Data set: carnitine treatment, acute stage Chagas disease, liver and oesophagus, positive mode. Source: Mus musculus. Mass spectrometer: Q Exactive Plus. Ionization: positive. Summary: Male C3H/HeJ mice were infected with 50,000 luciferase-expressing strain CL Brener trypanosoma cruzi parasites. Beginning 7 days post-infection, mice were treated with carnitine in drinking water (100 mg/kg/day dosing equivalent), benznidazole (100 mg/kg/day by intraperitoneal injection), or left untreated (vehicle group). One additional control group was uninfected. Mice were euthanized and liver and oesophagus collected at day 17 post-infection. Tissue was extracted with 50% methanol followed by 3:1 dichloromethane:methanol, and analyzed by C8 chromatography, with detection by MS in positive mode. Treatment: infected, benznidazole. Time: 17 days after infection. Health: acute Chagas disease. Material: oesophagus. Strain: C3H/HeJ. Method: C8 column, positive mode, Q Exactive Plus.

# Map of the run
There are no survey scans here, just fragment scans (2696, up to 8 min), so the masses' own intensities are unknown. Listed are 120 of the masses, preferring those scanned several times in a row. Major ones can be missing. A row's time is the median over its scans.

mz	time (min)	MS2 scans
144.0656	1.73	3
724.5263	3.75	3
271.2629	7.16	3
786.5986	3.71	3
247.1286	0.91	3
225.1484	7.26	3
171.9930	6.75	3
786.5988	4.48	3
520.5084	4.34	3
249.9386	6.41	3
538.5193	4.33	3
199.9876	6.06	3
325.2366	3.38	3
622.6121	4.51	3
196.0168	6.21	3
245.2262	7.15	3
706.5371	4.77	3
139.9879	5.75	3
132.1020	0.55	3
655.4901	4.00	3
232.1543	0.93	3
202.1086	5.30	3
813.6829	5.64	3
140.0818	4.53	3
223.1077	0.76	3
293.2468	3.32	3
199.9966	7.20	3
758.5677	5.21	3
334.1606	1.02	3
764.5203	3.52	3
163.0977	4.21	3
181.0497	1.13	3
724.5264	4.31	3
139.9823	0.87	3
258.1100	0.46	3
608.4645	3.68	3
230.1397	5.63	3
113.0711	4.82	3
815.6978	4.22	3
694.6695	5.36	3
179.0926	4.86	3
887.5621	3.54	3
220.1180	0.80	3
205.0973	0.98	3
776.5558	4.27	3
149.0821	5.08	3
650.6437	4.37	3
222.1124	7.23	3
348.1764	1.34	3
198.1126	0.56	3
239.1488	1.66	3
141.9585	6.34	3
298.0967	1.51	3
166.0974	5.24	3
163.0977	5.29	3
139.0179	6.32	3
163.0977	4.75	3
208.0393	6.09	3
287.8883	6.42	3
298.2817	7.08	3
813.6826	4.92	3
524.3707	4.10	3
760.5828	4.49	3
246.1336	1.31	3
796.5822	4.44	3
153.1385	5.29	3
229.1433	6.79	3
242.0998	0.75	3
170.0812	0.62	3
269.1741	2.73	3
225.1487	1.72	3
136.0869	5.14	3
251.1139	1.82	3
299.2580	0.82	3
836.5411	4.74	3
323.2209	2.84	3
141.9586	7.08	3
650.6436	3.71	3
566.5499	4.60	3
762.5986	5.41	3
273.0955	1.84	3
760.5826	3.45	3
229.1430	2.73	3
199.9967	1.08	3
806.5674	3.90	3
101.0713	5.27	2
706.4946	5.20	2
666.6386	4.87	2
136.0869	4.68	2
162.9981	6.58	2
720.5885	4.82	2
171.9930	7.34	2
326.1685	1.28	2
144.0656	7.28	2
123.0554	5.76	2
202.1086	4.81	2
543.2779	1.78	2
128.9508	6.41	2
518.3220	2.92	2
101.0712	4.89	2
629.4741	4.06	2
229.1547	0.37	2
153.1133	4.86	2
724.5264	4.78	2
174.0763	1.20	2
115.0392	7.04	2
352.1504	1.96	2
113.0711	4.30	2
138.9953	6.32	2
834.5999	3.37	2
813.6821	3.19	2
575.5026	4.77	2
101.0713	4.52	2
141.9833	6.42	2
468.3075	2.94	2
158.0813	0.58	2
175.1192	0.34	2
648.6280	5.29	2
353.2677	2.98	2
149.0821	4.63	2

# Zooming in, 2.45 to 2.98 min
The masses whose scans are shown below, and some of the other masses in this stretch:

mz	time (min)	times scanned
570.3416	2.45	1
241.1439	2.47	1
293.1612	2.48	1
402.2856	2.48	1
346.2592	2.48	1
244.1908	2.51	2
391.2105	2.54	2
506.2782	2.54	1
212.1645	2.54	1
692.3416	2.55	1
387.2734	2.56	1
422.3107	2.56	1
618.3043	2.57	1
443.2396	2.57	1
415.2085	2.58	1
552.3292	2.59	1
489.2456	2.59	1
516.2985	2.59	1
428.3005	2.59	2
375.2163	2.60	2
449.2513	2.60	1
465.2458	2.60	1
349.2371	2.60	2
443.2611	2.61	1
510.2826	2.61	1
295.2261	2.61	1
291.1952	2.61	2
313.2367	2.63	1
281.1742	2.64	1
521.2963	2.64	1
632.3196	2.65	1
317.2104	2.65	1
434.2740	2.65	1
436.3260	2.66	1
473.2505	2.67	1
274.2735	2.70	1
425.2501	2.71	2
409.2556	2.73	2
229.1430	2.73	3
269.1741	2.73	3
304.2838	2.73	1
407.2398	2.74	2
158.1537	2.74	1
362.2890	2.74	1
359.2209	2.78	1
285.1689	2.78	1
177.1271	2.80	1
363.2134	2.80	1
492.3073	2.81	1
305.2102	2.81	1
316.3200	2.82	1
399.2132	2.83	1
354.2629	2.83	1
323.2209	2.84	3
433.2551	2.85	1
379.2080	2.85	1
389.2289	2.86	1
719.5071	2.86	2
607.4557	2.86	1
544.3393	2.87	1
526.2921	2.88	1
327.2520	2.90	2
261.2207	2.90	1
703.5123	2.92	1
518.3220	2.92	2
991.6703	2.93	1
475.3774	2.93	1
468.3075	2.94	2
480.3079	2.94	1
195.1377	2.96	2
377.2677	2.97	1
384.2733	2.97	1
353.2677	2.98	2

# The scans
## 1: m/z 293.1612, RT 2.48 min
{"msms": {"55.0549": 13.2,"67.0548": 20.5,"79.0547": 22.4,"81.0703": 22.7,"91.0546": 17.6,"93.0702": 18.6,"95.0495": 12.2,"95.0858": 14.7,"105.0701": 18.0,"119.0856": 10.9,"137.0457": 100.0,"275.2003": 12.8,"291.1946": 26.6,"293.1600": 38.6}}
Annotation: Fragments with one fitting formula: 119.0856 C9H11+, 105.0701 C8H9+, 95.0858 C7H11+, 95.0495 C6H7O+, 93.0702 C7H9+, 91.0546 C7H7+, 81.0703 C6H9+, 79.0547 C6H7+, 67.0548 C5H7+, 55.0549 C4H7+. Possible markers: 91.0546 (benzyl or tropylium).

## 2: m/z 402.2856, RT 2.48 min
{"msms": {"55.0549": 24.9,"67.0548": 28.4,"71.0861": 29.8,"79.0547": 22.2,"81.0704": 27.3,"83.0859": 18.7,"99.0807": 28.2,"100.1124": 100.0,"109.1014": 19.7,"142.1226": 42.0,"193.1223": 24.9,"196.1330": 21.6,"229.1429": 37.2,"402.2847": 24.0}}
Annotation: Ranked ion formulas (unconfirmed): C21H40NO6+, score 0.80. Top candidate: [M+H]+ of C21H39NO6. If C21H40NO6+: peaks explained: 229.1429 C12H21O4+, 196.1330 C11H18NO2+, 193.1223 C12H17O2+, 142.1226 C8H16NO+, 109.1014 C8H13+, 100.1124 C6H14N+, 99.0807 C6H11O+, 83.0859 C6H11+, 81.0704 C6H9+, 79.0547 C6H7+, 71.0861 C5H11+, 67.0548 C5H7+, 55.0549 C4H7+.

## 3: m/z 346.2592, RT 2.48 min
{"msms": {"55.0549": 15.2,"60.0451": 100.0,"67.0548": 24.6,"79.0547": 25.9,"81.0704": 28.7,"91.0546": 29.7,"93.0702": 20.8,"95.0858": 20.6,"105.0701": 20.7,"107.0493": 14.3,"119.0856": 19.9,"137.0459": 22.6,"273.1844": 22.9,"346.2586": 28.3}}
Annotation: Best ion formula, uncertain: C18H36NO5+. This scan alone may not settle the call.
Peak assignments: 55.0549: C4H7+; 60.0451: C2H6NO+; 67.0548: C5H7+; 79.0547: C6H7+; 81.0704: C6H9+; 91.0546: C7H7+; 93.0702: C7H9+; 95.0858: C7H11+; 105.0701: C8H9+; 107.0493: C7H7O+; 119.0856: C9H11+; 346.2586: C18H36NO5+ (precursor)

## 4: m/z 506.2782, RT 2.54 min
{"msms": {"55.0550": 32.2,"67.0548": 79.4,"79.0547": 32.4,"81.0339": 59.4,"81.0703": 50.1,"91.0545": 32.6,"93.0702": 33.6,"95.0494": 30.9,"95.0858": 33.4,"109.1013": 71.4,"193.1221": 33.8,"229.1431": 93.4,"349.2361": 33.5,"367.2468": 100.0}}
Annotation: Fragments with one fitting formula: 109.1013 C8H13+, 95.0858 C7H11+, 95.0494 C6H7O+, 93.0702 C7H9+, 91.0545 C7H7+, 81.0703 C6H9+, 81.0339 C5H5O+, 79.0547 C6H7+, 67.0548 C5H7+, 55.0550 C4H7+. Possible markers: 91.0545 (benzyl or tropylium).

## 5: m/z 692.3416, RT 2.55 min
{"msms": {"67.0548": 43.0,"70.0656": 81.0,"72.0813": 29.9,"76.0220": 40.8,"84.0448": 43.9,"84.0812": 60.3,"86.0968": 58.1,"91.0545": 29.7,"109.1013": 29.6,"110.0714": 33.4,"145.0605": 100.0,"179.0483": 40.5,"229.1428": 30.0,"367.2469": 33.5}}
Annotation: Fragments with one fitting formula: 145.0605 C5H9N2O3+, 110.0714 C5H8N3+, 109.1013 C8H13+, 91.0545 C7H7+, 86.0968 C5H12N+, 84.0812 C5H10N+, 84.0448 C4H6NO+, 72.0813 C4H10N+, 70.0656 C4H8N+, 67.0548 C5H7+. Possible markers: 110.0714 (histidine immonium), 91.0545 (benzyl or tropylium), 86.0968 (leucine or isoleucine immonium).

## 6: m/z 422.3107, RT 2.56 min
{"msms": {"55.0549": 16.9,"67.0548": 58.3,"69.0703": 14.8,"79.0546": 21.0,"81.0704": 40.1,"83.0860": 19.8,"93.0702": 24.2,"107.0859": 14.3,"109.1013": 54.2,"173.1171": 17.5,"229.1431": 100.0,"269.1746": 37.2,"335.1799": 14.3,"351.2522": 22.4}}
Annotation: Likely the lipid MG 18:1;O3 (C21H40O7, [M+NH4]+).
Peak assignments: 55.0549: C4H7+; 67.0548: C5H7+; 69.0703: C5H9+; 79.0546: C6H7+; 81.0704: C6H9+; 83.0860: C6H11+; 93.0702: C7H9+; 107.0859: C8H11+; 109.1013: C8H13+; 173.1171: C9H17O3+; 229.1431: C12H21O4+; 351.2522: C21H35O4+

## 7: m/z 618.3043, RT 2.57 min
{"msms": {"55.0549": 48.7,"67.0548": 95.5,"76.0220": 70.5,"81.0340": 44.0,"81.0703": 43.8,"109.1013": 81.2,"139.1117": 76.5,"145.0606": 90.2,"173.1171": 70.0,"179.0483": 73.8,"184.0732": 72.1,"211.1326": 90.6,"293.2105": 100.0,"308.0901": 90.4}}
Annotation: Ranked ion formulas (unconfirmed): C28H48N3O10S+, score 0.11. Fragments with one fitting formula: 145.0606 C5H9N2O3+, 109.1013 C8H13+, 81.0703 C6H9+, 81.0340 C5H5O+, 67.0548 C5H7+, 55.0549 C4H7+.

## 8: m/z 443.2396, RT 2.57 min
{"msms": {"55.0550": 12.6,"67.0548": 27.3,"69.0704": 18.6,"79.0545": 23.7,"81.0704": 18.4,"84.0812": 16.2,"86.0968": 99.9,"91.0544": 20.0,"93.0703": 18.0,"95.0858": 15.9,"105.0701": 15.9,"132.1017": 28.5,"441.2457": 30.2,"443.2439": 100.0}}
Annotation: Appears at about the same time as scan 6, and together they fit one molecule, C21H40O7, as [M+NH4]+ there and [M+K]+ here. Without that clue: Fragments with one fitting formula: 105.0701 C8H9+, 95.0858 C7H11+, 93.0703 C7H9+, 91.0544 C7H7+, 86.0968 C5H12N+, 84.0812 C5H10N+, 81.0704 C6H9+, 79.0545 C6H7+, 69.0704 C5H9+, 67.0548 C5H7+, 55.0550 C4H7+. Possible markers: 91.0544 (benzyl or tropylium), 86.0968 (leucine or isoleucine immonium), 84.0812 (lysine or pipecolate immonium).

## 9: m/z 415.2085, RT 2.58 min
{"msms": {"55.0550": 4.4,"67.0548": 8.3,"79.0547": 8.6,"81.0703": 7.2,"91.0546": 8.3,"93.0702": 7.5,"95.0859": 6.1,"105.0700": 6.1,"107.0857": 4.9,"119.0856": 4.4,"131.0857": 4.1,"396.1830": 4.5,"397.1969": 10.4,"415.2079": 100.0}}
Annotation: Ranked ion formulas (unconfirmed): C19H31N2O8+, score 0.16. Fragments with one fitting formula: 131.0857 C10H11+, 119.0856 C9H11+, 107.0857 C8H11+, 105.0700 C8H9+, 95.0859 C7H11+, 93.0702 C7H9+, 91.0546 C7H7+, 81.0703 C6H9+, 79.0547 C6H7+, 67.0548 C5H7+, 55.0550 C4H7+. Possible markers: 91.0546 (benzyl or tropylium).

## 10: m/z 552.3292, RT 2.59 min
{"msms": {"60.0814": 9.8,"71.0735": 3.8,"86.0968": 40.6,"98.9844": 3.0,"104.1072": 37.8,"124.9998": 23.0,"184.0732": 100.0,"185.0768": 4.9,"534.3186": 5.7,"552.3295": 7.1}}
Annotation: Tentatively the lipid LPC 18:2;O2 (C26H50NO9P, [M+H]+).
Peak assignments: 60.0814: C3H10N+; 86.0968: C5H12N+; 104.1072: C5H14NO+; 124.9998: C2H6O4P+; 184.0732: C5H15NO4P+; 534.3186: C26H49NO8P+ (loss of H2O); 552.3295: C26H51NO9P+ (precursor)

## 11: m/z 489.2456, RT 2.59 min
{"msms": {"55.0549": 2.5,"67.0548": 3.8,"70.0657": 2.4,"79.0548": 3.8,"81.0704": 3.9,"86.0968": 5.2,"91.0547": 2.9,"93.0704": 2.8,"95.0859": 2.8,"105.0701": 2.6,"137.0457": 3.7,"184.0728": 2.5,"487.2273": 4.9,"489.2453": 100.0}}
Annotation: Fragments with one fitting formula: 105.0701 C8H9+, 95.0859 C7H11+, 93.0704 C7H9+, 91.0547 C7H7+, 86.0968 C5H12N+, 81.0704 C6H9+, 79.0548 C6H7+, 70.0657 C4H8N+, 67.0548 C5H7+, 55.0549 C4H7+. Possible markers: 91.0547 (benzyl or tropylium), 70.0657 (proline immonium).

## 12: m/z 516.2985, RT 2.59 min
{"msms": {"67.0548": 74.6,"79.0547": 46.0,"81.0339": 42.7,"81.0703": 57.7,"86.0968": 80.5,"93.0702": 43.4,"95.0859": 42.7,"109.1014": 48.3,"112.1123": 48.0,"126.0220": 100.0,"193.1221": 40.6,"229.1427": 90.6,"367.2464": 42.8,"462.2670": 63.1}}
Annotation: Best ion formula, uncertain: C26H46NO7S+.
Peak assignments: 67.0548: C5H7+; 79.0547: C6H7+; 81.0339: C5H5O+; 81.0703: C6H9+; 86.0968: C5H12N+; 93.0702: C7H9+; 95.0859: C7H11+; 109.1014: C8H13+; 112.1123: C7H14N+; 126.0220: C2H8NO3S+; 193.1221: C12H17O2+; 367.2464: C25H35S+; 462.2670: C26H40NO4S+ (loss of 3 H2O)

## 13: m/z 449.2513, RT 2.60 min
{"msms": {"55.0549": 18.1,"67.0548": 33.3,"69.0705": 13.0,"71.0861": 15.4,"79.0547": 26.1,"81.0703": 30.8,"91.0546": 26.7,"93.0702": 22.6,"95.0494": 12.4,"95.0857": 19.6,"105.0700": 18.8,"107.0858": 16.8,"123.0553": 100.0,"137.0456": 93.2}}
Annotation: Fragments with one fitting formula: 107.0858 C8H11+, 105.0700 C8H9+, 95.0857 C7H11+, 95.0494 C6H7O+, 93.0702 C7H9+, 91.0546 C7H7+, 81.0703 C6H9+, 79.0547 C6H7+, 71.0861 C5H11+, 69.0705 C5H9+, 67.0548 C5H7+, 55.0549 C4H7+. Possible markers: 91.0546 (benzyl or tropylium).

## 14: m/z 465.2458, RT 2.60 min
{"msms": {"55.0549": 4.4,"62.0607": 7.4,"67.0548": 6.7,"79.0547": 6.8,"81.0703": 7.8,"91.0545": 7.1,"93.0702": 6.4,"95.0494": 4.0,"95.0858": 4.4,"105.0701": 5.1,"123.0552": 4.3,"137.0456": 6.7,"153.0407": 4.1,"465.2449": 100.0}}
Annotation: Fragments with one fitting formula: 105.0701 C8H9+, 95.0858 C7H11+, 95.0494 C6H7O+, 93.0702 C7H9+, 91.0545 C7H7+, 81.0703 C6H9+, 79.0547 C6H7+, 67.0548 C5H7+, 62.0607 C2H8NO+, 55.0549 C4H7+. Possible markers: 91.0545 (benzyl or tropylium).

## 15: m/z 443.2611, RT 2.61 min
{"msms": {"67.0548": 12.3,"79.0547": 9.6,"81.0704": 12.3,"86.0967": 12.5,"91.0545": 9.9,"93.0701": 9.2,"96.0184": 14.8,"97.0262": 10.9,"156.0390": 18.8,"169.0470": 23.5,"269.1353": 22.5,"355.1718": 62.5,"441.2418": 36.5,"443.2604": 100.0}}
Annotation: Fragments with one fitting formula: 93.0701 C7H9+, 91.0545 C7H7+, 86.0967 C5H12N+, 81.0704 C6H9+, 79.0547 C6H7+, 67.0548 C5H7+. Possible markers: 91.0545 (benzyl or tropylium), 86.0967 (leucine or isoleucine immonium).

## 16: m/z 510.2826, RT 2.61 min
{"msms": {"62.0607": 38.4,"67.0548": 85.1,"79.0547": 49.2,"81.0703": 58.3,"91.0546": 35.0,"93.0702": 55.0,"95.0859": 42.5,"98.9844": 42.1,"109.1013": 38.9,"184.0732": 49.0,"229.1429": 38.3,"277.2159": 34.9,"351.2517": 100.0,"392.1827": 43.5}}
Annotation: Ranked ion formulas (unconfirmed): C28H41NNaO6+, score 0.09. Fragments with one fitting formula: 109.1013 C8H13+, 95.0859 C7H11+, 93.0702 C7H9+, 91.0546 C7H7+, 81.0703 C6H9+, 79.0547 C6H7+, 67.0548 C5H7+, 62.0607 C2H8NO+. Possible markers: 91.0546 (benzyl or tropylium).

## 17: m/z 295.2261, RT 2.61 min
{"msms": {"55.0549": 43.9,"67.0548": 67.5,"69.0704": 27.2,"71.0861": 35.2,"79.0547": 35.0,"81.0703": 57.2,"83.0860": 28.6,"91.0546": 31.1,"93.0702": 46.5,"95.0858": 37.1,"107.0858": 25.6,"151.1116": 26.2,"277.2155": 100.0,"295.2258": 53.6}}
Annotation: The ion is C18H31O3+.
Peak assignments: 55.0549: C4H7+; 67.0548: C5H7+; 69.0704: C5H9+; 71.0861: C5H11+; 79.0547: C6H7+; 81.0703: C6H9+; 83.0860: C6H11+; 91.0546: C7H7+; 93.0702: C7H9+; 95.0858: C7H11+; 107.0858: C8H11+ (loss of C10H20O3); 151.1116: C10H15O+ (loss of C8H16O2); 295.2258: C18H31O3+ (precursor)

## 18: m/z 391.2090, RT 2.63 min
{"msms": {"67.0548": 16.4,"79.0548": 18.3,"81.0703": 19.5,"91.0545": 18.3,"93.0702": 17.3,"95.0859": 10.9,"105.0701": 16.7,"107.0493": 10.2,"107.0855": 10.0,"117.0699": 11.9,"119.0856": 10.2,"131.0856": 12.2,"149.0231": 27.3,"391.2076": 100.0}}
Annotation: Ranked ion formulas (unconfirmed): C20H32NaO6+, score 0.15. Fragments with one fitting formula: 131.0856 C10H11+, 119.0856 C9H11+, 117.0699 C9H9+, 107.0855 C8H11+, 107.0493 C7H7O+, 105.0701 C8H9+, 95.0859 C7H11+, 93.0702 C7H9+, 91.0545 C7H7+, 81.0703 C6H9+, 79.0548 C6H7+, 67.0548 C5H7+. Possible markers: 91.0545 (benzyl or tropylium).

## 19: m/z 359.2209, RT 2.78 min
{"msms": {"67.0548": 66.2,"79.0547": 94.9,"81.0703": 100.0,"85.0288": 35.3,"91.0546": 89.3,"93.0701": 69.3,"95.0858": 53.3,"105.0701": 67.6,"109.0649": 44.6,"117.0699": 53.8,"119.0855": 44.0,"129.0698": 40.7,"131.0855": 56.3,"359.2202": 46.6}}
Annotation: The ion is C22H31O4+.
Peak assignments: 67.0548: C5H7+; 79.0547: C6H7+; 81.0703: C6H9+; 85.0288: C4H5O2+; 91.0546: C7H7+; 93.0701: C7H9+; 95.0858: C7H11+; 105.0701: C8H9+; 109.0649: C7H9O+; 117.0699: C9H9+; 119.0855: C9H11+; 129.0698: C10H9+; 131.0855: C10H11+; 359.2202: C22H31O4+ (precursor)

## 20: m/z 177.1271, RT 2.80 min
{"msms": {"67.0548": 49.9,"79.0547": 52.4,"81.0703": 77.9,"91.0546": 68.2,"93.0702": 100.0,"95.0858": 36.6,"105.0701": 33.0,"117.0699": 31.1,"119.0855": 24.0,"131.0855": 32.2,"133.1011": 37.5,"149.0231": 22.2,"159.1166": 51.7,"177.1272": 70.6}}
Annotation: The ion is C12H17O+.
Peak assignments: 67.0548: C5H7+ (loss of C7H10O); 79.0547: C6H7+ (loss of C6H10O); 81.0703: C6H9+ (loss of C6H8O); 91.0546: C7H7+ (loss of C5H10O); 93.0702: C7H9+ (loss of C5H8O); 95.0858: C7H11+ (loss of C5H6O); 105.0701: C8H9+ (loss of C4H8O); 117.0699: C9H9+ (loss of C3H8O); 119.0855: C9H11+ (loss of C3H6O); 131.0855: C10H11+ (loss of C2H6O); 133.1011: C10H13+ (loss of C2H4O); 159.1166: C12H15+ (loss of H2O); 177.1272: C12H17O+ (precursor)

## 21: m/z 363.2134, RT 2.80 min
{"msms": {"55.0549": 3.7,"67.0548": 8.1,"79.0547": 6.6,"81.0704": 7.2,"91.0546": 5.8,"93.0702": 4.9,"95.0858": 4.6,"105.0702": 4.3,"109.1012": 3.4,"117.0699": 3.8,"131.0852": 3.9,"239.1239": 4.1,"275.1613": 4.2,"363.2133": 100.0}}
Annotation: Best ion formula, uncertain: C19H32NaO5+. Another ion of the same compound would help confirm this.
Peak assignments: 55.0549: C4H7+; 67.0548: C5H7+; 79.0547: C6H7+; 81.0704: C6H9+; 91.0546: C7H7+; 93.0702: C7H9+; 95.0858: C7H11+; 105.0702: C8H9+; 109.1012: C8H13+; 117.0699: C9H9+; 131.0852: C10H11+; 275.1613: C15H24NaO3+ (loss of C4H8O2); 363.2133: C19H32NaO5+ (precursor)

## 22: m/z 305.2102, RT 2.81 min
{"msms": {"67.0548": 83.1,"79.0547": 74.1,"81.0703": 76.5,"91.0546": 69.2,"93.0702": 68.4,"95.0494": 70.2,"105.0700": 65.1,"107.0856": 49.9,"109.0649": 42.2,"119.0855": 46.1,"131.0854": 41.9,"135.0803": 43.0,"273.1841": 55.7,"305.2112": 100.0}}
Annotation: The ion is C19H29O3+.
Peak assignments: 67.0548: C5H7+; 79.0547: C6H7+; 81.0703: C6H9+; 91.0546: C7H7+; 93.0702: C7H9+; 95.0494: C6H7O+; 105.0700: C8H9+; 107.0856: C8H11+ (loss of C11H18O3); 109.0649: C7H9O+ (loss of C12H20O2); 119.0855: C9H11+ (loss of C10H18O3); 131.0854: C10H11+ (loss of C9H18O3); 135.0803: C9H11O+ (loss of C10H18O2); 305.2112: C19H29O3+ (precursor)

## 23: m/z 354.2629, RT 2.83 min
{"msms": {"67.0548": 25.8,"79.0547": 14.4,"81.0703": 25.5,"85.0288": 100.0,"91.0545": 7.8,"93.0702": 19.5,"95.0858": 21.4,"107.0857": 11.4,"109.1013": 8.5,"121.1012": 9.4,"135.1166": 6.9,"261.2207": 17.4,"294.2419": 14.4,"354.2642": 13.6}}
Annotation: The ion is C20H36NO4+.
Peak assignments: 67.0548: C5H7+; 79.0547: C6H7+; 81.0703: C6H9+; 85.0288: C4H5O2+; 91.0545: C7H7+; 93.0702: C7H9+; 95.0858: C7H11+; 107.0857: C8H11+; 109.1013: C8H13+; 135.1166: C10H15+; 261.2207: C18H29O+ (loss of C2H7NO3); 354.2642: C20H36NO4+ (precursor)

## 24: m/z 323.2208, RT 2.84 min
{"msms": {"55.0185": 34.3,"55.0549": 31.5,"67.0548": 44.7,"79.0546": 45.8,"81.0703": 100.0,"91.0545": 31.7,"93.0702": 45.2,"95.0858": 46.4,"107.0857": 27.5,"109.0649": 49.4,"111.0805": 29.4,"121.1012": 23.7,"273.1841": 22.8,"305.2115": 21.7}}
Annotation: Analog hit: FA 18:3;O2 | [M+H-H2O]+ | delta +30.0106 | +CH2O. That gives C19H31O4+. The link is tentative.
Peak assignments: 55.0185: C3H3O+; 55.0549: C4H7+; 67.0548: C5H7+; 79.0546: C6H7+; 81.0703: C6H9+; 91.0545: C7H7+; 93.0702: C7H9+; 95.0858: C7H11+; 107.0857: C8H11+; 109.0649: C7H9O+; 111.0805: C7H11O+; 305.2115: C19H29O3+ (loss of H2O)

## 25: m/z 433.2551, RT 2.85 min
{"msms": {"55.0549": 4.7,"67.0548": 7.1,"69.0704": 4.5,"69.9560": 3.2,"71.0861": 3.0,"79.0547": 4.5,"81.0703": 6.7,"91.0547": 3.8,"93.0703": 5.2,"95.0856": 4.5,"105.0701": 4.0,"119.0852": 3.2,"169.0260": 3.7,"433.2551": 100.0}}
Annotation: Ion C23H38NaO6+, likely [M+Na]+ of C23H38O6; structure open.
Peak assignments: 55.0549: C4H7+; 67.0548: C5H7+; 69.0704: C5H9+; 71.0861: C5H11+; 79.0547: C6H7+; 81.0703: C6H9+; 91.0547: C7H7+; 93.0703: C7H9+; 95.0856: C7H11+; 105.0701: C8H9+; 119.0852: C9H11+; 433.2551: C23H38NaO6+ (precursor)

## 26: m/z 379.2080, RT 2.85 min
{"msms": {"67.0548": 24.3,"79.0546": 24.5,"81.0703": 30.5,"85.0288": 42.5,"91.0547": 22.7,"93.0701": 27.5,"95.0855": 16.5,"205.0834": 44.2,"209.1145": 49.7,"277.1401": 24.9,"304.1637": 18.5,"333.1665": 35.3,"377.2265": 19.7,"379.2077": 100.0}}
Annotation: Ion C19H32NaO6+, likely [M+Na]+ of C19H32O6; structure open.
Peak assignments: 67.0548: C5H7+; 79.0546: C6H7+; 81.0703: C6H9+; 85.0288: C4H5O2+; 91.0547: C7H7+; 93.0701: C7H9+; 95.0855: C7H11+; 205.0834: C10H14NaO3+ (loss of C9H18O3); 209.1145: C10H18NaO3+ (loss of C9H14O3); 333.1665: C17H26NaO5+ (loss of C2H6O); 379.2077: C19H32NaO6+ (precursor)

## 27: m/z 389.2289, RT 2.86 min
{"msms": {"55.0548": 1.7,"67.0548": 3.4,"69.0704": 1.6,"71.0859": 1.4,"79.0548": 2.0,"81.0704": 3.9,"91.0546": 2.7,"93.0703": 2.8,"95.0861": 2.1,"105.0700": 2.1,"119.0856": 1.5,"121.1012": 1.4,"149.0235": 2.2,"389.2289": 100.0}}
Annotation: Ion C21H34NaO5+, likely [M+Na]+ of C21H34O5; structure open.
Peak assignments: 55.0548: C4H7+; 67.0548: C5H7+; 69.0704: C5H9+; 71.0859: C5H11+; 79.0548: C6H7+; 81.0704: C6H9+; 91.0546: C7H7+; 93.0703: C7H9+; 95.0861: C7H11+; 105.0700: C8H9+; 119.0856: C9H11+; 149.0235: C8H5O3+; 389.2289: C21H34NaO5+ (precursor)

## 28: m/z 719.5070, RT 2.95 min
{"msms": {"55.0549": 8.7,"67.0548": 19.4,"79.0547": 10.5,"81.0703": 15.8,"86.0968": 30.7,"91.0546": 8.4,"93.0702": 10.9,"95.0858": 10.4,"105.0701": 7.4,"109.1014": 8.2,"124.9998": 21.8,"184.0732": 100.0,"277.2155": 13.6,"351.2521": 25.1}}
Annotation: Fragments with one fitting formula: 109.1014 C8H13+, 105.0701 C8H9+, 95.0858 C7H11+, 93.0702 C7H9+, 91.0546 C7H7+, 86.0968 C5H12N+, 81.0703 C6H9+, 79.0547 C6H7+, 67.0548 C5H7+, 55.0549 C4H7+.

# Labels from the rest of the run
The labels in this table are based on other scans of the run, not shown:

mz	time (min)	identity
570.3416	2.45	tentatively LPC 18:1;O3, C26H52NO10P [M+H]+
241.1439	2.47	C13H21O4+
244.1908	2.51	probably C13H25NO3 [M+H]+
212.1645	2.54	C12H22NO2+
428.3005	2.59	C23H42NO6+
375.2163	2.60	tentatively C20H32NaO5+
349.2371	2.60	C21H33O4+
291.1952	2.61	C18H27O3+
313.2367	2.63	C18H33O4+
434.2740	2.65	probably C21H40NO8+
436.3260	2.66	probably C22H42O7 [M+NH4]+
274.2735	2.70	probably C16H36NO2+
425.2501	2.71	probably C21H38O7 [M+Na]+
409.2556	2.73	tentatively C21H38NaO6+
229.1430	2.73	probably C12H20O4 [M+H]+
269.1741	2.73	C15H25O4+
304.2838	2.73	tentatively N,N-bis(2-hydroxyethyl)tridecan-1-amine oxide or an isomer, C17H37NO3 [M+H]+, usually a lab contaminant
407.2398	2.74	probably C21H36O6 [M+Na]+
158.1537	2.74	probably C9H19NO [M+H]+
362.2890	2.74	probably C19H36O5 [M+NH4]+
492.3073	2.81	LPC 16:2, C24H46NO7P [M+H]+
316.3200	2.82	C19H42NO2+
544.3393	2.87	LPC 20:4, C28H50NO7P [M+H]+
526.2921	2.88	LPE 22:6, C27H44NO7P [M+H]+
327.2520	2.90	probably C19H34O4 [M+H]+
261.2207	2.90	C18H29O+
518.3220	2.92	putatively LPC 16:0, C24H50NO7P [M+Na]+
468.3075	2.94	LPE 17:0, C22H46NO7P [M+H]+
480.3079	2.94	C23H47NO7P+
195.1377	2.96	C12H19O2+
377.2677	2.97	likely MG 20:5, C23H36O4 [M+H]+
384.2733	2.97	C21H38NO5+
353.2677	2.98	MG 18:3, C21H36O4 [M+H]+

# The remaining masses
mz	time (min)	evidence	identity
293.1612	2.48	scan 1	unknown
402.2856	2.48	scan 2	unknown
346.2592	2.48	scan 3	tentatively C18H36NO5+
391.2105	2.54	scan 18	unknown
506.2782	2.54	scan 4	unknown
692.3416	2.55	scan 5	unknown
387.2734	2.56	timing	probably [M+H-H2O]+ of the molecule that gives 422.3107 (likely MG 18:1;O3)
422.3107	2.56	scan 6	likely MG 18:1;O3, C21H40O7 [M+NH4]+
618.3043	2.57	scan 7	unknown
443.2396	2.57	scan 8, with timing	probably [M+K]+ of the molecule that gives 422.3107 (likely MG 18:1;O3)
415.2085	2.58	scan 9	unknown
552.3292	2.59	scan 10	tentatively LPC 18:2;O2, C26H50NO9P [M+H]+
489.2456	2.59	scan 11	unknown
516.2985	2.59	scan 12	tentatively C26H46NO7S+
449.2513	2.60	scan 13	unknown
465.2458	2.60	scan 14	unknown
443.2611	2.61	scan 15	unknown
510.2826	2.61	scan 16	unknown
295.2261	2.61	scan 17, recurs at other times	C18H31O3+ (perhaps background, or a peak's tail)
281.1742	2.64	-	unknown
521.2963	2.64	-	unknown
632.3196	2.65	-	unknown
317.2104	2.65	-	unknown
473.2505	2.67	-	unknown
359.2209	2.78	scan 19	C22H31O4+
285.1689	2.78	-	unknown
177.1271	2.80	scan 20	C12H17O+
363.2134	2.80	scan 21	tentatively C19H32NaO5+
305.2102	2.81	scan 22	C19H29O3+
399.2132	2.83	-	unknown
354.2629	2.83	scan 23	C20H36NO4+
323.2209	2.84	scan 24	C19H31O4+
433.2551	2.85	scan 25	probably C23H38O6 [M+Na]+
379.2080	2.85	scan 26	probably C19H32O6 [M+Na]+
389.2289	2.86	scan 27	probably C21H34O5 [M+Na]+
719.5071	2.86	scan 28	unknown
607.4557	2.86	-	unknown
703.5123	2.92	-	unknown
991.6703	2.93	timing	probably [2M+H]+ of the molecule that gives 518.3220 (putatively LPC 16:0)
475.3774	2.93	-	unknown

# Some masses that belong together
- At 2.56 min, 3 masses probably come from one molecule, likely MG 18:1;O3 (C21H40O7): 422.3107 [M+NH4]+, 443.2396 [M+K]+ and 387.2734 [M+H-H2O]+.
- At 2.92 min, 2 masses probably come from one molecule, putatively LPC 16:0 (C24H50NO7P): 518.3220 [M+Na]+ and 991.6703 [2M+H]+.